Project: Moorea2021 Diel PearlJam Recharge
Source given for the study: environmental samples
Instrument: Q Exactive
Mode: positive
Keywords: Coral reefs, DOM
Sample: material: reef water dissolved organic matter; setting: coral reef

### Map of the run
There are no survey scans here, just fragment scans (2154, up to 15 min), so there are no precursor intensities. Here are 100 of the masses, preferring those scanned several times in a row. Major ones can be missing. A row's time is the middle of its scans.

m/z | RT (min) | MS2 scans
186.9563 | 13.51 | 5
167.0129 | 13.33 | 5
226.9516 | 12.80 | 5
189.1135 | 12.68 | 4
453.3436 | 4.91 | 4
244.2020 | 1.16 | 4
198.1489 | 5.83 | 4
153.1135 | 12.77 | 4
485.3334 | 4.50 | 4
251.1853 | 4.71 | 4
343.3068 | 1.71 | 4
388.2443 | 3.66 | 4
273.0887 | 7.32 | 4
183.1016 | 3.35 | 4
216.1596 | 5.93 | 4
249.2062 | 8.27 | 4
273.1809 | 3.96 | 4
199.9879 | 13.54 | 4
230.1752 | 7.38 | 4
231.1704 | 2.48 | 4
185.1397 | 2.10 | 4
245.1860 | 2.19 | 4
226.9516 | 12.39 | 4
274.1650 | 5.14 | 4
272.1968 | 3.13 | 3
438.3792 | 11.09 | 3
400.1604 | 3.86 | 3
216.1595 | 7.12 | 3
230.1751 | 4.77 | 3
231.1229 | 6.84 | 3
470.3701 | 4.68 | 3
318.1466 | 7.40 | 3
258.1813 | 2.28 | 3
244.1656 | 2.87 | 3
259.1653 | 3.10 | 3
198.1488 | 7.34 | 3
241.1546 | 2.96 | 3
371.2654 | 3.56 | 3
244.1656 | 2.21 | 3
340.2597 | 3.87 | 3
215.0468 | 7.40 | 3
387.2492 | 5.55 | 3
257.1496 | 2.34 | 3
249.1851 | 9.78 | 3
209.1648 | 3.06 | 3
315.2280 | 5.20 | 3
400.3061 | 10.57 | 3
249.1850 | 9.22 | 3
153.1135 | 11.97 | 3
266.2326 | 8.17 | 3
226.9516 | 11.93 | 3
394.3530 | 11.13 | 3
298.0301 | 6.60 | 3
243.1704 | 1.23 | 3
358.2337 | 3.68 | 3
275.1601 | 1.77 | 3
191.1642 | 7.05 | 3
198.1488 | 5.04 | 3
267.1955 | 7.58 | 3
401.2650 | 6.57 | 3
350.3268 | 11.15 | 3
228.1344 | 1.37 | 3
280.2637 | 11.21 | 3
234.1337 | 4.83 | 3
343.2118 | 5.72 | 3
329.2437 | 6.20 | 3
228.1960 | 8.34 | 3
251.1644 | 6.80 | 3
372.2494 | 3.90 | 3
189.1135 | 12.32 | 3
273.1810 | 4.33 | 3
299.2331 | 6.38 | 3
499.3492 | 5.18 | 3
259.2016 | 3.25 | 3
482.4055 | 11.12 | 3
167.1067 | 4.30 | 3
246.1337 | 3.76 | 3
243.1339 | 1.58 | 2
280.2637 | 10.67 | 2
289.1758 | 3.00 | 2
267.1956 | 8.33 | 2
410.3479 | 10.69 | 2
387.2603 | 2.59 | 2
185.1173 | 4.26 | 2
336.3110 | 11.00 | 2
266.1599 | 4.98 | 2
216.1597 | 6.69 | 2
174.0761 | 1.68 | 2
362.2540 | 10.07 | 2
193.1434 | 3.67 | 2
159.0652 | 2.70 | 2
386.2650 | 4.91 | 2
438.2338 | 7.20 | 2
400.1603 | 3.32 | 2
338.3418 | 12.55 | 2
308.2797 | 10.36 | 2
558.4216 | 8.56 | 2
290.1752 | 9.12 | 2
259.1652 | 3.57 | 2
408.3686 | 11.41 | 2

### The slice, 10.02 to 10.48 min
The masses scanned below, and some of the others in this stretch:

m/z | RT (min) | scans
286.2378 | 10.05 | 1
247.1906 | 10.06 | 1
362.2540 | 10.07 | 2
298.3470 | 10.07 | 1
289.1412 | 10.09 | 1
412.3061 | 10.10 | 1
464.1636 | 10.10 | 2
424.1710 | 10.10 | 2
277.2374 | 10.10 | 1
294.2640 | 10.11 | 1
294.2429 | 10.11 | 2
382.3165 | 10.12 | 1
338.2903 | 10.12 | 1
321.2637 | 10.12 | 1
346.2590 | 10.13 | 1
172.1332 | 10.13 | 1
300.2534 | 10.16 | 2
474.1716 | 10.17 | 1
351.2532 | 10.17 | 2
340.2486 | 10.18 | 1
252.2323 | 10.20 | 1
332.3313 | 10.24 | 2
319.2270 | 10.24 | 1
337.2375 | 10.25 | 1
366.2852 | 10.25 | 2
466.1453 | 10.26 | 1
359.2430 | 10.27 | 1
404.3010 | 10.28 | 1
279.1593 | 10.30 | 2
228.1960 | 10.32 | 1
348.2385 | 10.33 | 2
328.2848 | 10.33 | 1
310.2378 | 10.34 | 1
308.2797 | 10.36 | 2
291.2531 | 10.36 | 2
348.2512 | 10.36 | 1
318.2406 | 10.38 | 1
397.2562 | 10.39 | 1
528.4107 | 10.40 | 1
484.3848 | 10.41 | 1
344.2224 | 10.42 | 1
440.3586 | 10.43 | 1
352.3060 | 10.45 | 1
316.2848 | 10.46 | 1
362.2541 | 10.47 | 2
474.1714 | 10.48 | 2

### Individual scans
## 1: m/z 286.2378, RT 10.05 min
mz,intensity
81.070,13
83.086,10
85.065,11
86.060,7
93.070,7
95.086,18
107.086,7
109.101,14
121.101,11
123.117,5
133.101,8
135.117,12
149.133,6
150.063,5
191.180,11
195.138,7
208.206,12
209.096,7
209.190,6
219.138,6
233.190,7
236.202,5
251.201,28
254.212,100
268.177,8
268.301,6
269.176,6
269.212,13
Ion formula C16H32NO3+; adduct and structure open.

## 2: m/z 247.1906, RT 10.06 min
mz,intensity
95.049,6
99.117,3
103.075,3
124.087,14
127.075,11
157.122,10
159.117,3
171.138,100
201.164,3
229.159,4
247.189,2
Likely formula C13H26O4 ([M+H]+, ion C13H27O4+).

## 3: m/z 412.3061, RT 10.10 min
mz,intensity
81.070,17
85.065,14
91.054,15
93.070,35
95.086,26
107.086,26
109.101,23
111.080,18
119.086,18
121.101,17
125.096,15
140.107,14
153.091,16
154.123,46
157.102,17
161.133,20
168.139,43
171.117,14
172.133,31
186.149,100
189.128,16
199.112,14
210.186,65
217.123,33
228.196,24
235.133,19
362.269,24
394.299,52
Likely formula C23H41NO5 ([M+H]+, ion C23H42NO5+).

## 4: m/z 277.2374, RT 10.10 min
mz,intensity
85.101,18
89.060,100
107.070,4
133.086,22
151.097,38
Ion formula C15H33O4+; adduct and structure open.

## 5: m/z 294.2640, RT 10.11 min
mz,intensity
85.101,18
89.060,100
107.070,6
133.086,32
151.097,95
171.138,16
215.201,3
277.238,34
Likely formula C15H32O4 ([M+NH4]+, ion C15H36NO4+).
Chance of each structure for C15H32O4 [M+NH4]+:
2-[2-(2-nonoxyethoxy)ethoxy]ethanol, CCCCCCCCCOCCOCCOCCO (0.45)
2-[2-[2-(7-methyloctoxy)ethoxy]ethoxy]ethanol, CC(C)CCCCCCOCCOCCOCCO (0.04)
none of these (0.51)

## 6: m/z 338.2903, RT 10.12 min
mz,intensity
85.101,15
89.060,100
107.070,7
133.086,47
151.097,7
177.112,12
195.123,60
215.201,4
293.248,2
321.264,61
Likely formula C17H36O5 ([M+NH4]+, ion C17H40NO5+).
Chance of each structure for C17H36O5 [M+NH4]+:
2-[2-[2-(2-nonoxyethoxy)ethoxy]ethoxy]ethanol, CCCCCCCCCOCCOCCOCCOCCO (0.34)
2-[2-[2-[2-(7-methyloctoxy)ethoxy]ethoxy]ethoxy]ethanol, CC(C)CCCCCCOCCOCCOCCOCCO (0.06)
none of these (0.60)

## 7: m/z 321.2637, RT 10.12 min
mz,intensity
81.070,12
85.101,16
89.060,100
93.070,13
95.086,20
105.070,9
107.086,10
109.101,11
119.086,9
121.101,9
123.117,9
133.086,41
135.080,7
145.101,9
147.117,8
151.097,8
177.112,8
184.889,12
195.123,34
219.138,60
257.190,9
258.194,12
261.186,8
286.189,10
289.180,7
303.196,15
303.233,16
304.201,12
Appears at about the same time as scan 6, and the two masses fit one molecule, C17H36O5, as [M+NH4]+ there and [M+H]+ here. So this ion is probably C17H37O5+.
Chance of each structure for C17H36O5 [M+H]+:
2-[2-[2-(2-nonoxyethoxy)ethoxy]ethoxy]ethanol, CCCCCCCCCOCCOCCOCCOCCO (0.19)
none of these (0.81)

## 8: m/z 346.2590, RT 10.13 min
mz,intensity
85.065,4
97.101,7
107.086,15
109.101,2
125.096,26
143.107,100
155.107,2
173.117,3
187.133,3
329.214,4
Ion formula probably C18H36NO5+.

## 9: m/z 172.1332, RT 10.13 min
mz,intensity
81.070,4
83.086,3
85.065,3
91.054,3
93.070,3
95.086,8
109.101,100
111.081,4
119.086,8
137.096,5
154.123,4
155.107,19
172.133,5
Ion formula C9H18NO2+; adduct and structure open.

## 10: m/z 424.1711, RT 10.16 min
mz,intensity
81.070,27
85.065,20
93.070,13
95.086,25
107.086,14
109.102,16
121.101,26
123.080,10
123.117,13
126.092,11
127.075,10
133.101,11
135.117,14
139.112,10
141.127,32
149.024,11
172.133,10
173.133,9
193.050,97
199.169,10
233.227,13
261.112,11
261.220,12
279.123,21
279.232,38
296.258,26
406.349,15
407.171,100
Small ions: 141.127 C9H17O+, 121.101 C9H13+, 95.086 C7H11+, 85.065 C5H9O+, 81.070 C6H9+. No confident formula. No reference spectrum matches.

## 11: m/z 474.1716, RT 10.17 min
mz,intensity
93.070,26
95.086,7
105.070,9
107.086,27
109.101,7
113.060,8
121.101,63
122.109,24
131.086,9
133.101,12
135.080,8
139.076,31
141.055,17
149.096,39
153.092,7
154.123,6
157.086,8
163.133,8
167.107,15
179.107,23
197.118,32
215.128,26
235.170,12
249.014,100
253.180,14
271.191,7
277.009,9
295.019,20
Small ions: 149.096 C10H13O+, 139.076 C8H11O2+, 121.101 C9H13+, 107.086 C8H11+, 93.070 C7H9+. Candidate ion formulas, none certain: C19H28N3O11+, score 0.44. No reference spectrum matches.

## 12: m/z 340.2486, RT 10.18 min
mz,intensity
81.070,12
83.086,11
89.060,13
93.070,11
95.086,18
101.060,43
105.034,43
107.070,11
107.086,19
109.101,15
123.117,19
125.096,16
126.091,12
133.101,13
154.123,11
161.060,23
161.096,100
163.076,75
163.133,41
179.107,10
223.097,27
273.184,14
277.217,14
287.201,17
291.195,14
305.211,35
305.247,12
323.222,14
Ion formula C19H34NO4+; adduct and structure open.

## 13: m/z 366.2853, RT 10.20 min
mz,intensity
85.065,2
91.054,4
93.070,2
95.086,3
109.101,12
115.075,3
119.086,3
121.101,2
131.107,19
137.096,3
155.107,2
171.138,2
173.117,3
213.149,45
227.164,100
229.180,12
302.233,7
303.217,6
Small ions: 131.107 C7H15O2+, 109.101 C8H13+. Candidate ion formulas, none certain: C18H40NO6+, score 0.10. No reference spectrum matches.

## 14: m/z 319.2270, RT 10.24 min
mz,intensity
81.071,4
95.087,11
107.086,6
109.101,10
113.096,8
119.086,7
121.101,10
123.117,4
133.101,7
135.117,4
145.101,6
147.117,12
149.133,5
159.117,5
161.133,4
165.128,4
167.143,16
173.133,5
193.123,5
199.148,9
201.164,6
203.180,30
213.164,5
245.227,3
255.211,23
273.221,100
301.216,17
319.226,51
Ion formula C20H31O3+; adduct and structure open. Likely class: Prenol lipids.

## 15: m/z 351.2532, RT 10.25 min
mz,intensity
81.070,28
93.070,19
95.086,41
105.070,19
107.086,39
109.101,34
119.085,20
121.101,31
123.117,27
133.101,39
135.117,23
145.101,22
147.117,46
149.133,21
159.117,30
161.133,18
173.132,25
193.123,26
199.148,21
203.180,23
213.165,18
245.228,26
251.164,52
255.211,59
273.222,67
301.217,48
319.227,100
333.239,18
Likely formula C21H34O4 ([M+H]+, ion C21H35O4+). Likely class: Prenol lipids.

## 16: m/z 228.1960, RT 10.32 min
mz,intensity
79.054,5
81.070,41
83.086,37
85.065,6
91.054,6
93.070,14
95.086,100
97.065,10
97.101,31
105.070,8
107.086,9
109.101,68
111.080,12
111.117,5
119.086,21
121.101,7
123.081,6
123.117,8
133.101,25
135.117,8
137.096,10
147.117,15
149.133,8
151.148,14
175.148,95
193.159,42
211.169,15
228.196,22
Ion formula C13H26NO2+; adduct and structure open.

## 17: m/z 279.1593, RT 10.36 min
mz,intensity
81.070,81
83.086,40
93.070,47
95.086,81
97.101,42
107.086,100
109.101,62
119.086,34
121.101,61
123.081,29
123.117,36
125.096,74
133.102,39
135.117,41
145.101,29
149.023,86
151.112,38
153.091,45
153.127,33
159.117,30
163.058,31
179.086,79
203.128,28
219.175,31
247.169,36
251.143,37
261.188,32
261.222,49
Mass differences fit C6H10O4 to 133.102. Likely formula C16H22O4 ([M+H]+, ion C16H23O4+).

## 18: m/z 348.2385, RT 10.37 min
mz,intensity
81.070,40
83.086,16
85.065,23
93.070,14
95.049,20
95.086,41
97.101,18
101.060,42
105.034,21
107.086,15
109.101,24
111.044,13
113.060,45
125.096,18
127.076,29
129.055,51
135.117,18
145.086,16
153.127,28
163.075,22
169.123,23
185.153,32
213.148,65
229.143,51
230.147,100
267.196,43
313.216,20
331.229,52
Ion formula probably C17H34NO6+.

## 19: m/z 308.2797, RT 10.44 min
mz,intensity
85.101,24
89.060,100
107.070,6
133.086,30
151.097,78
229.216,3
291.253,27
Mass differences fit NH3 to 291.253. Tentatively 2-[2-(2-decoxyethoxy)ethoxy]ethanol, CCCCCCCCCCOCCOCCOCCO or a related isomer (C16H34O4, [M+NH4]+).

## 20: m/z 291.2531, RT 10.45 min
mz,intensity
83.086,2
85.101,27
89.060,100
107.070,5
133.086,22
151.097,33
Appears at about the same time as scan 19, and together they fit one molecule, C16H34O4, as [M+NH4]+ there and [M+H]+ here. That would make the ion C16H35O4+.

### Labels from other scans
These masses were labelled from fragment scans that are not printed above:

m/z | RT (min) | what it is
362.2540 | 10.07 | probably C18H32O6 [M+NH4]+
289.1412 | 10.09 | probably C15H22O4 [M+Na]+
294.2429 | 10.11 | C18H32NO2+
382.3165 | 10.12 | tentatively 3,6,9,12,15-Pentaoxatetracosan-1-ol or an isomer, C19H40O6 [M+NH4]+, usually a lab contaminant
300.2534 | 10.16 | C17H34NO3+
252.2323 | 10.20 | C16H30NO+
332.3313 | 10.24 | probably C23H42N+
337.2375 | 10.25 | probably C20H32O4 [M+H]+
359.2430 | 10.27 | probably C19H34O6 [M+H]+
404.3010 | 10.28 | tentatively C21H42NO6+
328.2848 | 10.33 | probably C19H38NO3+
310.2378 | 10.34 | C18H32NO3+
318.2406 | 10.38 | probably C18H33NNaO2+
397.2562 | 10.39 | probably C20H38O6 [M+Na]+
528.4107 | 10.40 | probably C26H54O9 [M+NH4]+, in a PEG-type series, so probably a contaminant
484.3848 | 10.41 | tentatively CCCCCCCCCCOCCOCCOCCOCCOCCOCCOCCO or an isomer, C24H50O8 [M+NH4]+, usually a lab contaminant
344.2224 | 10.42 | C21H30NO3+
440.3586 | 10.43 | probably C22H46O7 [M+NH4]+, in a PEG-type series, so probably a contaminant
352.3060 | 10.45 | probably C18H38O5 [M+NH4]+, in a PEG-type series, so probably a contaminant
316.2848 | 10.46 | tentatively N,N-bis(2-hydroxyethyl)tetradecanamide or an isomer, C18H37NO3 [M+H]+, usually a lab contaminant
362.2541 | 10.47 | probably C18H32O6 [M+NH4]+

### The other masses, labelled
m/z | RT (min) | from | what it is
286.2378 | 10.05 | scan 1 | C16H32NO3+
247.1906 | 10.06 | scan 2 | probably C13H26O4 [M+H]+
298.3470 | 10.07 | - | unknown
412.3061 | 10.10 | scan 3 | probably C23H41NO5 [M+H]+
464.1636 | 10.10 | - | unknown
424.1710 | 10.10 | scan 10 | unknown
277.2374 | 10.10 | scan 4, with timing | probably [M+H]+ of the molecule that gives 294.2640 (C15H32O4)
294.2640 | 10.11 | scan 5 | probably C15H32O4 [M+NH4]+
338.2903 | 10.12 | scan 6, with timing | probably [M+NH4]+ of the molecule that gives 321.2637 (C17H36O5)
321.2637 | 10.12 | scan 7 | probably C17H36O5 [M+H]+
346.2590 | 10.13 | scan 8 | tentatively C18H36NO5+
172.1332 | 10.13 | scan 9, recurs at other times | C9H18NO2+ (perhaps background, or a peak's tail)
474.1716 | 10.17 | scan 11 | unknown
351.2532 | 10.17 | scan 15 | probably C21H34O4 [M+H]+
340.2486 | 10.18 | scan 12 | C19H34NO4+
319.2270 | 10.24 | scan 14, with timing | probably [M+H-H2O]+ of the molecule that gives 337.2375 (C20H32O4)
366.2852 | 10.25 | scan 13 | unknown
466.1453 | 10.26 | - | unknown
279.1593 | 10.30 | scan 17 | probably C16H22O4 [M+H]+
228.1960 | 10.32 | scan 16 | C13H26NO2+
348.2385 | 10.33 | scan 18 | tentatively C17H34NO6+
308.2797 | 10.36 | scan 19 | tentatively 2-[2-(2-decoxyethoxy)ethoxy]ethanol or an isomer, C16H34O4 [M+NH4]+, usually a lab contaminant
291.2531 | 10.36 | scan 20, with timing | probably [M+H]+ of the molecule that gives 308.2797 (tentatively 2-[2-(2-decoxyethoxy)ethoxy]ethanol or an isomer), usually a lab contaminant
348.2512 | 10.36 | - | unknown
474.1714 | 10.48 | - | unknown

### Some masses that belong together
- At 10.11 min, 2 masses probably come from one molecule, C15H32O4: 294.2640 [M+NH4]+ and 277.2374 [M+H]+.
- At 10.12 min, 2 masses probably come from one molecule, C17H36O5: 321.2637 [M+H]+ and 338.2903 [M+NH4]+.
- At 10.25 min, 2 masses probably come from one molecule, C20H32O4: 337.2375 [M+H]+ and 319.2270 [M+H-H2O]+.
- At 10.36 min, 2 masses probably come from one molecule, tentatively 2-[2-(2-decoxyethoxy)ethoxy]ethanol or an isomer (C16H34O4), usually a lab contaminant: 308.2797 [M+NH4]+ and 291.2531 [M+H]+.